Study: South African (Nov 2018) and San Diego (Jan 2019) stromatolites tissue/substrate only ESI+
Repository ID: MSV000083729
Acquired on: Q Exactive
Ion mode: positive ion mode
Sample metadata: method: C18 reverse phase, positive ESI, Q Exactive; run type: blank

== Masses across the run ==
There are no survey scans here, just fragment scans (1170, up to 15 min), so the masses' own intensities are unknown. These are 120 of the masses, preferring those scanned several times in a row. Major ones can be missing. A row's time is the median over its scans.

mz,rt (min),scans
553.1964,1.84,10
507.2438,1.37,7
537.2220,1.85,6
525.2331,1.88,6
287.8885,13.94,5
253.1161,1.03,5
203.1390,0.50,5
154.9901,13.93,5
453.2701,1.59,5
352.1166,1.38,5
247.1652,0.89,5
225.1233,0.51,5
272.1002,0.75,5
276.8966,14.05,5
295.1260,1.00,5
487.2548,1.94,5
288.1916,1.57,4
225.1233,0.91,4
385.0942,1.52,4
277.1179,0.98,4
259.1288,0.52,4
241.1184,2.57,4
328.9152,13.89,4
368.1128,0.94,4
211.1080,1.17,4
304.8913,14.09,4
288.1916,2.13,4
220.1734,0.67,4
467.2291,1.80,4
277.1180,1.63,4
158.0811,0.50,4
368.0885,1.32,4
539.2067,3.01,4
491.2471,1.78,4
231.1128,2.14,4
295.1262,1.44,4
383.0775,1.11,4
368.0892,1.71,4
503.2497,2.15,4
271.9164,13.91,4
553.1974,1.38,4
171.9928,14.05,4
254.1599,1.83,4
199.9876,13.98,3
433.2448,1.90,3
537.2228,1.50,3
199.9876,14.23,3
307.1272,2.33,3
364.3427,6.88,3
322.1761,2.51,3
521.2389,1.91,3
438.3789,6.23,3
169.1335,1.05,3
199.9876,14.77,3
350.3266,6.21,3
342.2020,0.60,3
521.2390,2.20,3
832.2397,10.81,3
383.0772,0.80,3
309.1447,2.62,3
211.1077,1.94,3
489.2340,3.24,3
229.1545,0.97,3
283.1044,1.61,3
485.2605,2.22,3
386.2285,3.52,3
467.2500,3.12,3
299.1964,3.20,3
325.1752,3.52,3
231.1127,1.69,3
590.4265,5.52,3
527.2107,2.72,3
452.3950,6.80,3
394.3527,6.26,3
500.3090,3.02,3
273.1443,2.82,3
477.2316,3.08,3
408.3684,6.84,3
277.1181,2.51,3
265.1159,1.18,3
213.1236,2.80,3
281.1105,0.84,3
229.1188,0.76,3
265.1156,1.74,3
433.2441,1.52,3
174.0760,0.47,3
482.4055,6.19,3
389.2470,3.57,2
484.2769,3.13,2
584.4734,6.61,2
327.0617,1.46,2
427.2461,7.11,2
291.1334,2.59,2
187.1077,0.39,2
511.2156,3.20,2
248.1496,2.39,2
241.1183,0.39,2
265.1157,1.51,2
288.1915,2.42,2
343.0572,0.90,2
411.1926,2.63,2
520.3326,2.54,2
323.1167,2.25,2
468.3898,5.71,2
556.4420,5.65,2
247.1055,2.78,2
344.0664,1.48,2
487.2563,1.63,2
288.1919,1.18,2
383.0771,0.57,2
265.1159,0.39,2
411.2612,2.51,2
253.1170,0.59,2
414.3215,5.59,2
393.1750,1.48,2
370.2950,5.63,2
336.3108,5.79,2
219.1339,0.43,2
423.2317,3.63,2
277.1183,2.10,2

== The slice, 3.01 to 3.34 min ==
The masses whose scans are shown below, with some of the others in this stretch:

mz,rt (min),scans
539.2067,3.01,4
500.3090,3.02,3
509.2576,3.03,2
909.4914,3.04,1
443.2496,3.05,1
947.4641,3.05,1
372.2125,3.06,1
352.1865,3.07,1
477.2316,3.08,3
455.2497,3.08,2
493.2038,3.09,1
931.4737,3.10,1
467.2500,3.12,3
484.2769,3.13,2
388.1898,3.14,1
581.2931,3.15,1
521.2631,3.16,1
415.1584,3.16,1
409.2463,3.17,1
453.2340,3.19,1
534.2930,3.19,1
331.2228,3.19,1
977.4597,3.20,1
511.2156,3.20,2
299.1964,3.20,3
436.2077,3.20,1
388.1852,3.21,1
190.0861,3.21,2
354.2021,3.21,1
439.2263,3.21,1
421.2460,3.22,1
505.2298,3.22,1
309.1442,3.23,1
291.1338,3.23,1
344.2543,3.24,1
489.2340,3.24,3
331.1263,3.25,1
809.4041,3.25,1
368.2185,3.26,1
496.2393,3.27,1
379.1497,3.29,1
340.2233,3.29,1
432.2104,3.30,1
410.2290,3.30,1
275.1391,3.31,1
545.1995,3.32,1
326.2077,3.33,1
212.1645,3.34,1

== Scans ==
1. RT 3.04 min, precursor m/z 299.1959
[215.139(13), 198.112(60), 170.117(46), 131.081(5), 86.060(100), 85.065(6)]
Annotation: Likely formula C15H26N2O4 ([M+H]+, ion C15H27N2O4+). Estimated probability 0.73.
Fragment ions: 215.139: C10H19N2O3+ loss of C5H8O; 198.112: C10H16NO3+ loss of C5H11NO; 170.117: C9H16NO2+ loss of C6H11NO2; 131.081: C5H11N2O2+ loss of C10H16O2; 86.060: C4H8NO+; 85.065: C5H9O+

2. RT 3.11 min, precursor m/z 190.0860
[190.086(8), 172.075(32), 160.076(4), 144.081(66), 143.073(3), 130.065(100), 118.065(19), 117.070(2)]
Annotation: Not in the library, but it fragments like Indolelactic acid (O=C(O)C(O)Cc1c[nH]c2ccccc12) offset by -15.9949 = -O. That gives C11H11NO2 ([M+H]+). The link is tentative.
Fragment ions: 190.086: C11H12NO2+ (precursor); 172.075: C11H10NO+ loss of H2O; 160.076: C10H10NO+ loss of CH2O; 144.081: C10H10N+ loss of CH2O2; 130.065: C9H8N+ loss of C2H4O2; 118.065: C8H8N+ loss of C3H4O2; 117.070: C9H9+ loss of C2H3NO2

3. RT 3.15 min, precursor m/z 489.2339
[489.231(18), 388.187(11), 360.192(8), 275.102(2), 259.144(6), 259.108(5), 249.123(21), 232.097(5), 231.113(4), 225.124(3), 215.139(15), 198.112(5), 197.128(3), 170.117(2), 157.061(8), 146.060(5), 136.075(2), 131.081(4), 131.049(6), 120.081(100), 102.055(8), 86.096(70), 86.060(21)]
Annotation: Tentative composition C22H34N4NaO7+. This ion alone may not settle the call. Estimated probability 0.70.
Fragment ions: 489.231: C22H34N4NaO7+ (precursor); 388.187: C20H26N3O5+; 360.192: C19H26N3O4+ loss of C3H8NNaO3; 259.144: C15H19N2O2+; 259.108: C14H15N2O3+; 249.123: C13H17N2O3+; 232.097: C13H14NO3+; 231.113: C13H15N2O2+; 215.139: C10H19N2O3+; 198.112: C10H16NO3+; 157.061: C6H9N2O3+; 146.060: C9H8NO+; 131.081: C5H11N2O2+; 131.049: C9H7O+; 120.081: C8H10N+; 102.055: C4H8NO2+; 86.096: C5H12N+; 86.060: C4H8NO+

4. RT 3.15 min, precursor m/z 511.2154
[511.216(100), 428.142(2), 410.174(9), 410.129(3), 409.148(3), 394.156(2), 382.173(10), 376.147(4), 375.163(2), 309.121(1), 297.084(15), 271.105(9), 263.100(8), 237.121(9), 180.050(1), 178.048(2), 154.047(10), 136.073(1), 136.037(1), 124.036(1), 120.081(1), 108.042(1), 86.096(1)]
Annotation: Tentative composition C24H32N4NaO7+. Estimated probability 0.51.
Fragment ions: 511.216: C24H32N4NaO7+ (precursor); 428.142: C19H23N3NaO7+ loss of C5H9N; 409.148: C19H22N4NaO5+ loss of C5H10O2; 382.173: C19H25N3NaO4+ loss of C5H7NO3; 376.147: C16H23N3NaO6+ loss of C8H9NO; 375.163: C16H24N4NaO5+ loss of C8H8O2; 309.121: C16H18N2NaO3+; 297.084: C14H14N2NaO4+; 271.105: C13H16N2NaO3+; 263.100: C11H16N2NaO4+; 237.121: C10H18N2NaO3+; 180.050: C5H10NO6+; 178.048: C7H9NNaO3+; 154.047: C5H9NNaO3+; 136.073: C6H11NNaO+; 136.037: C5H7NNaO2+; 124.036: C4H7NNaO2+; 120.081: C8H10N+; 108.042: C4H7NNaO+; 86.096: C5H12N+

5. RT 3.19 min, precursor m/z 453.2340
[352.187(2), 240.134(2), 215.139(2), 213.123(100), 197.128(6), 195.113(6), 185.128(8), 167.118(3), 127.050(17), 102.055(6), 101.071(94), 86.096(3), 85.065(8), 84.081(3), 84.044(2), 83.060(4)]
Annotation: Tentative composition C21H33N4O7+. This ion alone may not settle the call. Estimated probability 0.77.
Fragment ions: 213.123: C10H17N2O3+; 197.128: C10H17N2O2+; 195.113: C10H15N2O2+; 185.128: C9H17N2O2+; 127.050: C5H7N2O2+; 102.055: C4H8NO2+; 101.071: C4H9N2O+; 85.065: C5H9O+; 83.060: C4H7N2+

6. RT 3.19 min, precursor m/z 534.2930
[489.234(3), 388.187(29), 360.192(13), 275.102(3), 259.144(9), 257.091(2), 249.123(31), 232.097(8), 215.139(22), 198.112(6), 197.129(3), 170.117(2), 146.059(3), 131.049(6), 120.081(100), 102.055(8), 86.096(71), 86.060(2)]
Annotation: Likely formula C26H39N5O7 ([M+H]+, ion C26H40N5O7+). Estimated probability 0.74.
Fragment ions: 388.187: C20H26N3O5+ loss of C6H14N2O2; 360.192: C19H26N3O4+ loss of C7H14N2O3; 259.144: C15H19N2O2+; 249.123: C13H17N2O3+; 232.097: C13H14NO3+; 215.139: C10H19N2O3+; 198.112: C10H16NO3+; 131.049: C9H7O+; 120.081: C8H10N+; 102.055: C4H8NO2+; 86.096: C5H12N+

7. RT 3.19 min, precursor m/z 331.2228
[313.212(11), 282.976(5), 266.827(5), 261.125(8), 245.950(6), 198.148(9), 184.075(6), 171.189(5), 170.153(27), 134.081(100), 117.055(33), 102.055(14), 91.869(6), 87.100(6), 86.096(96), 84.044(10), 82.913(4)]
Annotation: Tentative composition C16H31N2O5+. Estimated probability 0.64.
Fragment ions: 313.212: C16H29N2O4+ loss of H2O; 198.148: C11H20NO2+ loss of C5H11NO3; 170.153: C10H20NO+ loss of C6H11NO4; 134.081: C5H12NO3+ loss of C11H19NO2; 117.055: C5H9O3+; 102.055: C4H8NO2+; 86.096: C5H12N+; 84.044: C4H6NO+

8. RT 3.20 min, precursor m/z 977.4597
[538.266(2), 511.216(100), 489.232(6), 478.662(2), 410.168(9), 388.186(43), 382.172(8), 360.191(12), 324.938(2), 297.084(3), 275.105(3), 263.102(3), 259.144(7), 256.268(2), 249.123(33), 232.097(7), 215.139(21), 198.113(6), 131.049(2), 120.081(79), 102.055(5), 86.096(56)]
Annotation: By mass alone: 120.081 C8H10N+, 102.055 C4H8NO2+, 86.096 C5H12N+. Often a marker: 120.081 (phenylalanine immonium), 86.096 (leucine or isoleucine immonium); isomers are possible.

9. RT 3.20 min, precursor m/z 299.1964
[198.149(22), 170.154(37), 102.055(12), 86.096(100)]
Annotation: Likely formula C15H26N2O4 ([M+H]+, ion C15H27N2O4+). Estimated probability 0.85.
Fragment ions: 198.149: C11H20NO2+ loss of C4H7NO2; 170.154: C10H20NO+ loss of C5H7NO3; 102.055: C4H8NO2+ loss of C11H19NO2; 86.096: C5H12N+

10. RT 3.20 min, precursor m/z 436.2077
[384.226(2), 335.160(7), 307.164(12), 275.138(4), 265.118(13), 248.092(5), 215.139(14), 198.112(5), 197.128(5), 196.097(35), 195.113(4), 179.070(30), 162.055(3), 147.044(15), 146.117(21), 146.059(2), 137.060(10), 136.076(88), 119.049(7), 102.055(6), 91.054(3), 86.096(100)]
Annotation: Likely formula C21H29N3O7 ([M+H]+, ion C21H30N3O7+). Estimated probability 0.82.
Fragment ions: 335.160: C17H23N2O5+ loss of C4H7NO2; 307.164: C16H23N2O4+ loss of C5H7NO3; 265.118: C13H17N2O4+ loss of C8H13NO3; 248.092: C13H14NO4+ loss of C8H16N2O3; 215.139: C10H19N2O3+; 198.112: C10H16NO3+; 197.128: C10H17N2O2+; 196.097: C10H14NO3+; 179.070: C10H11O3+; 147.044: C9H7O2+; 146.117: C7H16NO2+; 137.060: C8H9O2+; 136.076: C8H10NO+; 119.049: C8H7O+; 102.055: C4H8NO2+; 86.096: C5H12N+

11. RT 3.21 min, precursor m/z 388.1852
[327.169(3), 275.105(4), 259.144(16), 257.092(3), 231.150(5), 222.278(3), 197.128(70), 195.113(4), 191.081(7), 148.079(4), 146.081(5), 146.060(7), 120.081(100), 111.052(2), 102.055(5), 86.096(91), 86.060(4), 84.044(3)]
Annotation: By mass alone: 146.081 C6H12NO3+, 120.081 C8H10N+, 86.096 C5H12N+. Often a marker: 120.081 (phenylalanine immonium), 86.096 (leucine or isoleucine immonium); isomers are possible.

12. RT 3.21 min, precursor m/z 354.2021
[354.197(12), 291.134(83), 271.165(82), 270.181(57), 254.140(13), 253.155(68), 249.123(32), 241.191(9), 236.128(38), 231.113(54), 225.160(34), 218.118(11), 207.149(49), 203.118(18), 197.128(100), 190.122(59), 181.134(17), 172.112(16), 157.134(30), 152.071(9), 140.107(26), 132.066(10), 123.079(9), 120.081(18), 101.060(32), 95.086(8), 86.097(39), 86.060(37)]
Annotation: Ranked ion formulas (unconfirmed): C17H28N3O5+ 0.66. The first would be C17H27N3O5 as [M+H]+. Assuming C17H28N3O5+: assigned ions: 291.134 C15H19N2O4+, 271.165 C13H23N2O4+, 270.181 C13H24N3O3+, 253.155 C13H21N2O3+, 249.123 C13H17N2O3+, 241.191 C13H25N2O2+, 236.128 C13H18NO3+, 225.160 C12H21N2O2+, 218.118 C13H16NO2+, 207.149 C12H19N2O+, 203.118 C12H15N2O+, 197.128 C10H17N2O2+, 190.122 C12H16NO+, 181.134 C10H17N2O+, 172.112 C12H14N+, 157.134 C8H17N2O+, 152.071 C8H10NO2+, 140.107 C8H14NO+, 132.066 C5H10NO3+, 123.079 C8H11O+, 120.081 C8H10N+, 101.060 C5H9O2+, 95.086 C7H11+, 86.097 C5H12N+, 86.060 C4H8NO+. Neutral losses: C5H7NO3 to 225.160.

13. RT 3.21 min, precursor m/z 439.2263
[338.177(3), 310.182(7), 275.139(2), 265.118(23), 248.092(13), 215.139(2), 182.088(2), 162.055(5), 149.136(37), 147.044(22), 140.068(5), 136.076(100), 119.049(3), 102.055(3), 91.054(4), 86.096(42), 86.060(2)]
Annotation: By mass alone: 136.076 C8H10NO+, 86.096 C5H12N+. Often a marker: 136.076 (tyrosine immonium), 86.096 (leucine or isoleucine immonium); isomers are possible.

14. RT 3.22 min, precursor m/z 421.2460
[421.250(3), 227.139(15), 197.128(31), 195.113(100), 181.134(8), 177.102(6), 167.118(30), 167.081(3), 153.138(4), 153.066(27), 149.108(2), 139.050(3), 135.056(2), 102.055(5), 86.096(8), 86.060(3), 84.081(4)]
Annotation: Ranked ion formulas (unconfirmed): C24H34N2NaO3+ 0.10. By mass alone: 167.118 C9H15N2O+, 153.066 C7H9N2O2+, 86.096 C5H12N+.

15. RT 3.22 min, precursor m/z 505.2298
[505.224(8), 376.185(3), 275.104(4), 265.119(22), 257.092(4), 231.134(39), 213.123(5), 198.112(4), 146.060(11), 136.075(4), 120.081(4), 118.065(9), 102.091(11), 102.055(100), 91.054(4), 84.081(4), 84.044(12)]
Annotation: Ranked ion formulas (unconfirmed): C24H33N4O8+ 0.20. By mass alone: 118.065 C8H8N+, 102.091 C5H12NO+, 102.055 C4H8NO2+, 84.044 C4H6NO+.

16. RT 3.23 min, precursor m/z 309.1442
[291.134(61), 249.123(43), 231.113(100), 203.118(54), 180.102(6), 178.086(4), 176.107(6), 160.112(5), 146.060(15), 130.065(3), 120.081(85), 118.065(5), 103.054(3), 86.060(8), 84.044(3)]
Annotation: Likely formula C15H20N2O5 ([M+H]+, ion C15H21N2O5+). Estimated probability 0.81.
Fragment ions: 291.134: C15H19N2O4+ loss of H2O; 249.123: C13H17N2O3+ loss of C2H4O2; 231.113: C13H15N2O2+ loss of C2H6O3; 203.118: C12H15N2O+ loss of C3H6O4; 180.102: C10H14NO2+ loss of C5H7NO3; 178.086: C10H12NO2+ loss of C5H9NO3; 176.107: C11H14NO+ loss of C4H7NO4; 160.112: C11H14N+ loss of C4H7NO5; 146.060: C9H8NO+ loss of C6H13NO4; 120.081: C8H10N+ loss of C7H11NO5; 118.065: C8H8N+ loss of C7H13NO5; 86.060: C4H8NO+

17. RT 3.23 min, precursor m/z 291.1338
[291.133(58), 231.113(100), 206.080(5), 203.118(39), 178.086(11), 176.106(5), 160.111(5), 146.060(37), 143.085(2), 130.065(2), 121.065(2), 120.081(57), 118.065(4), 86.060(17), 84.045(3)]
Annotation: Appears at about the same time as scan 16, and together they fit one molecule, C15H20N2O5, as [M+H]+ there and [M+H-H2O]+ here. The ion is then C15H19N2O4+.
Fragment ions: 291.133: C15H19N2O4+ (precursor); 231.113: C13H15N2O2+ loss of C2H4O2; 206.080: C11H12NO3+ loss of C4H7NO; 203.118: C12H15N2O+ loss of C3H4O3; 178.086: C10H12NO2+ loss of C5H7NO2; 176.106: C11H14NO+ loss of C4H5NO3; 160.111: C11H14N+ loss of C4H5NO4; 146.060: C9H8NO+ loss of C6H11NO3; 120.081: C8H10N+ loss of C7H9NO4; 86.060: C4H8NO+
Possible structures for C15H18N2O4 [M+H]+ (probability): COC(=O)C(Cc1ccccc1)NC(=O)C(=O)NC1CC1 (in silico) 0.11; something else 0.89

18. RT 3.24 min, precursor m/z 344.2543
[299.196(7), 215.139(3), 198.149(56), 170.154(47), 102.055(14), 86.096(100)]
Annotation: Tentative composition C17H34N3O4+. Estimated probability 0.81.
Fragment ions: 299.196: C15H27N2O4+ loss of C2H7N; 198.149: C11H20NO2+ loss of C6H14N2O2; 170.154: C10H20NO+ loss of C7H14N2O3; 102.055: C4H8NO2+; 86.096: C5H12N+
Possible structures for C17H33N3O4 [M+H]+ (probability): Ile-Ile-Val, CCC(C)C(N)C(=O)NC(C(=O)NC(C(=O)O)C(C)C)C(C)CC 0.06; CCCCC(=O)NC(CC(C)C)C(=O)NC(CCCCN)C(=O)O (in silico) 0.05; something else 0.89

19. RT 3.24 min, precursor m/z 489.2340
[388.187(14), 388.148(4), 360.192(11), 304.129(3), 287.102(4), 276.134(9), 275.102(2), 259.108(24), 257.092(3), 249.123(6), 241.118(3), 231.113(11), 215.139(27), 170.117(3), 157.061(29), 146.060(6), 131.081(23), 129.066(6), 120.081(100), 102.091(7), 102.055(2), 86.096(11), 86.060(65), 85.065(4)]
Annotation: Tentative composition C22H34N4NaO7+. This ion alone may not settle the call. Estimated probability 0.60.
Fragment ions: 388.187: C20H26N3O5+; 360.192: C19H26N3O4+ loss of C3H8NNaO3; 287.102: C15H15N2O4+; 276.134: C14H18N3O3+; 259.108: C14H15N2O3+; 249.123: C13H17N2O3+; 231.113: C13H15N2O2+; 215.139: C10H19N2O3+; 157.061: C6H9N2O3+; 146.060: C9H8NO+; 131.081: C5H11N2O2+; 129.066: C5H9N2O2+; 120.081: C8H10N+; 102.091: C5H12NO+; 86.096: C5H12N+; 86.060: C4H8NO+

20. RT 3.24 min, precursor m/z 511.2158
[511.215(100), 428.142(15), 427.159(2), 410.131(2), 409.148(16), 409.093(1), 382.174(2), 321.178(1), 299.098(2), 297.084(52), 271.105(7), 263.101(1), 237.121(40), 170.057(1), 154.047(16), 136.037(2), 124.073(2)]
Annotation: Tentative composition C24H32N4NaO7+. Estimated probability 0.51.
Fragment ions: 511.215: C24H32N4NaO7+ (precursor); 428.142: C19H23N3NaO7+ loss of C5H9N; 409.148: C19H22N4NaO5+ loss of C5H10O2; 382.174: C19H25N3NaO4+ loss of C5H7NO3; 297.084: C14H14N2NaO4+; 271.105: C13H16N2NaO3+; 237.121: C10H18N2NaO3+; 154.047: C5H9NNaO3+; 124.073: C5H11NNaO+

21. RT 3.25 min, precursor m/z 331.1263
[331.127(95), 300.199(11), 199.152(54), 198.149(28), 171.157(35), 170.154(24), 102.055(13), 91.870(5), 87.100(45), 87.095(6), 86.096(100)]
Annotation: Comes out with scan 16, and the two masses fit one molecule, C15H20N2O5, as [M+H]+ there and [M+Na]+ here. So this ion is probably C15H20N2NaO5+.

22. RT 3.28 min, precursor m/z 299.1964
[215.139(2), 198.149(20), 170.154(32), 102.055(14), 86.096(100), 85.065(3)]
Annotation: Likely formula C15H26N2O4 ([M+H]+, ion C15H27N2O4+). Estimated probability 0.85.
Fragment ions: 198.149: C11H20NO2+ loss of C4H7NO2; 170.154: C10H20NO+ loss of C5H7NO3; 102.055: C4H8NO2+ loss of C11H19NO2; 86.096: C5H12N+

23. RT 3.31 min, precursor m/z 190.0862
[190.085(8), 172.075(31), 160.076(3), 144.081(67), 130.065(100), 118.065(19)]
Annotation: Likely formula C11H11NO2 ([M+H]+, ion C11H12NO2+). Estimated probability 0.91.
Fragment ions: 190.085: C11H12NO2+ (precursor); 172.075: C11H10NO+ loss of H2O; 144.081: C10H10N+ loss of CH2O2; 130.065: C9H8N+ loss of C2H4O2; 118.065: C8H8N+ loss of C3H4O2
Possible structures for C11H11NO2 [M+H]+ (probability): 2-hydroxy-3-(1H-indol-3-yl)propanal, O=CC(O)Cc1c[nH]c2ccccc12 0.17; 2-hydroxy-3-(1H-indol-2-yl)propanal, O=CC(O)Cc1cc2ccccc2[nH]1 0.05; something else 0.78

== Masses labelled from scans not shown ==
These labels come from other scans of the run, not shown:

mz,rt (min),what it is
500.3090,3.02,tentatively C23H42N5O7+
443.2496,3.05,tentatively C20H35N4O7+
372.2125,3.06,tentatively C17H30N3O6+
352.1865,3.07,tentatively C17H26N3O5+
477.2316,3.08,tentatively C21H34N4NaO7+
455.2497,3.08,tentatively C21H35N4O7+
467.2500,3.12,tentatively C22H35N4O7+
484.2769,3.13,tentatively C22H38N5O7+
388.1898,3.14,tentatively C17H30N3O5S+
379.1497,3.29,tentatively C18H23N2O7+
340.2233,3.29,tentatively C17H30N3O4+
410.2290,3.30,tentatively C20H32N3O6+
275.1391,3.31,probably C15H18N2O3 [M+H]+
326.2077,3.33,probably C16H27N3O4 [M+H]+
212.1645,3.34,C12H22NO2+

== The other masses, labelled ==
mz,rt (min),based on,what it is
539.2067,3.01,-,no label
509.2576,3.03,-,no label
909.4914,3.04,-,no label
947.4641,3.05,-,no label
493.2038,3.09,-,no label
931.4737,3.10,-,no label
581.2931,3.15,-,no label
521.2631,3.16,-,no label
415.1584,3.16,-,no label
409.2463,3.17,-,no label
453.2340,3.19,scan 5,tentatively C21H33N4O7+
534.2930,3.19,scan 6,probably C26H39N5O7 [M+H]+
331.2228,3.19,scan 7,tentatively C16H31N2O5+
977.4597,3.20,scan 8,no label
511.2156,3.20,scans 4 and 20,tentatively C24H32N4NaO7+
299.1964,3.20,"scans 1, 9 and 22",probably C15H26N2O4 [M+H]+
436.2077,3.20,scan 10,probably C21H29N3O7 [M+H]+
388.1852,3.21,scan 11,no label
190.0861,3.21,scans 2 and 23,probably C11H11NO2 [M+H]+
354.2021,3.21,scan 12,no label
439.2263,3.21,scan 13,no label
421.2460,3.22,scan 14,no label
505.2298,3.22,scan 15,no label
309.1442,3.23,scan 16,probably C15H20N2O5 [M+H]+
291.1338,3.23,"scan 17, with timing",probably [M+H-H2O]+ of the molecule that gives 309.1442 (C15H20N2O5)
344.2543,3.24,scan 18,tentatively C17H34N3O4+
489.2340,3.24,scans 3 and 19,tentatively C22H34N4NaO7+
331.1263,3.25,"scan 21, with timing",probably [M+Na]+ of the molecule that gives 309.1442 (C15H20N2O5)
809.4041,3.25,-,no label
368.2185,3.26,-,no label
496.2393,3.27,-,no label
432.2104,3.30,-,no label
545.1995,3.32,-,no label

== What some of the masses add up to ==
- At 3.23 min, 3 masses probably come from one molecule, C15H20N2O5: 309.1442 [M+H]+, 331.1263 [M+Na]+ and 291.1338 [M+H-H2O]+.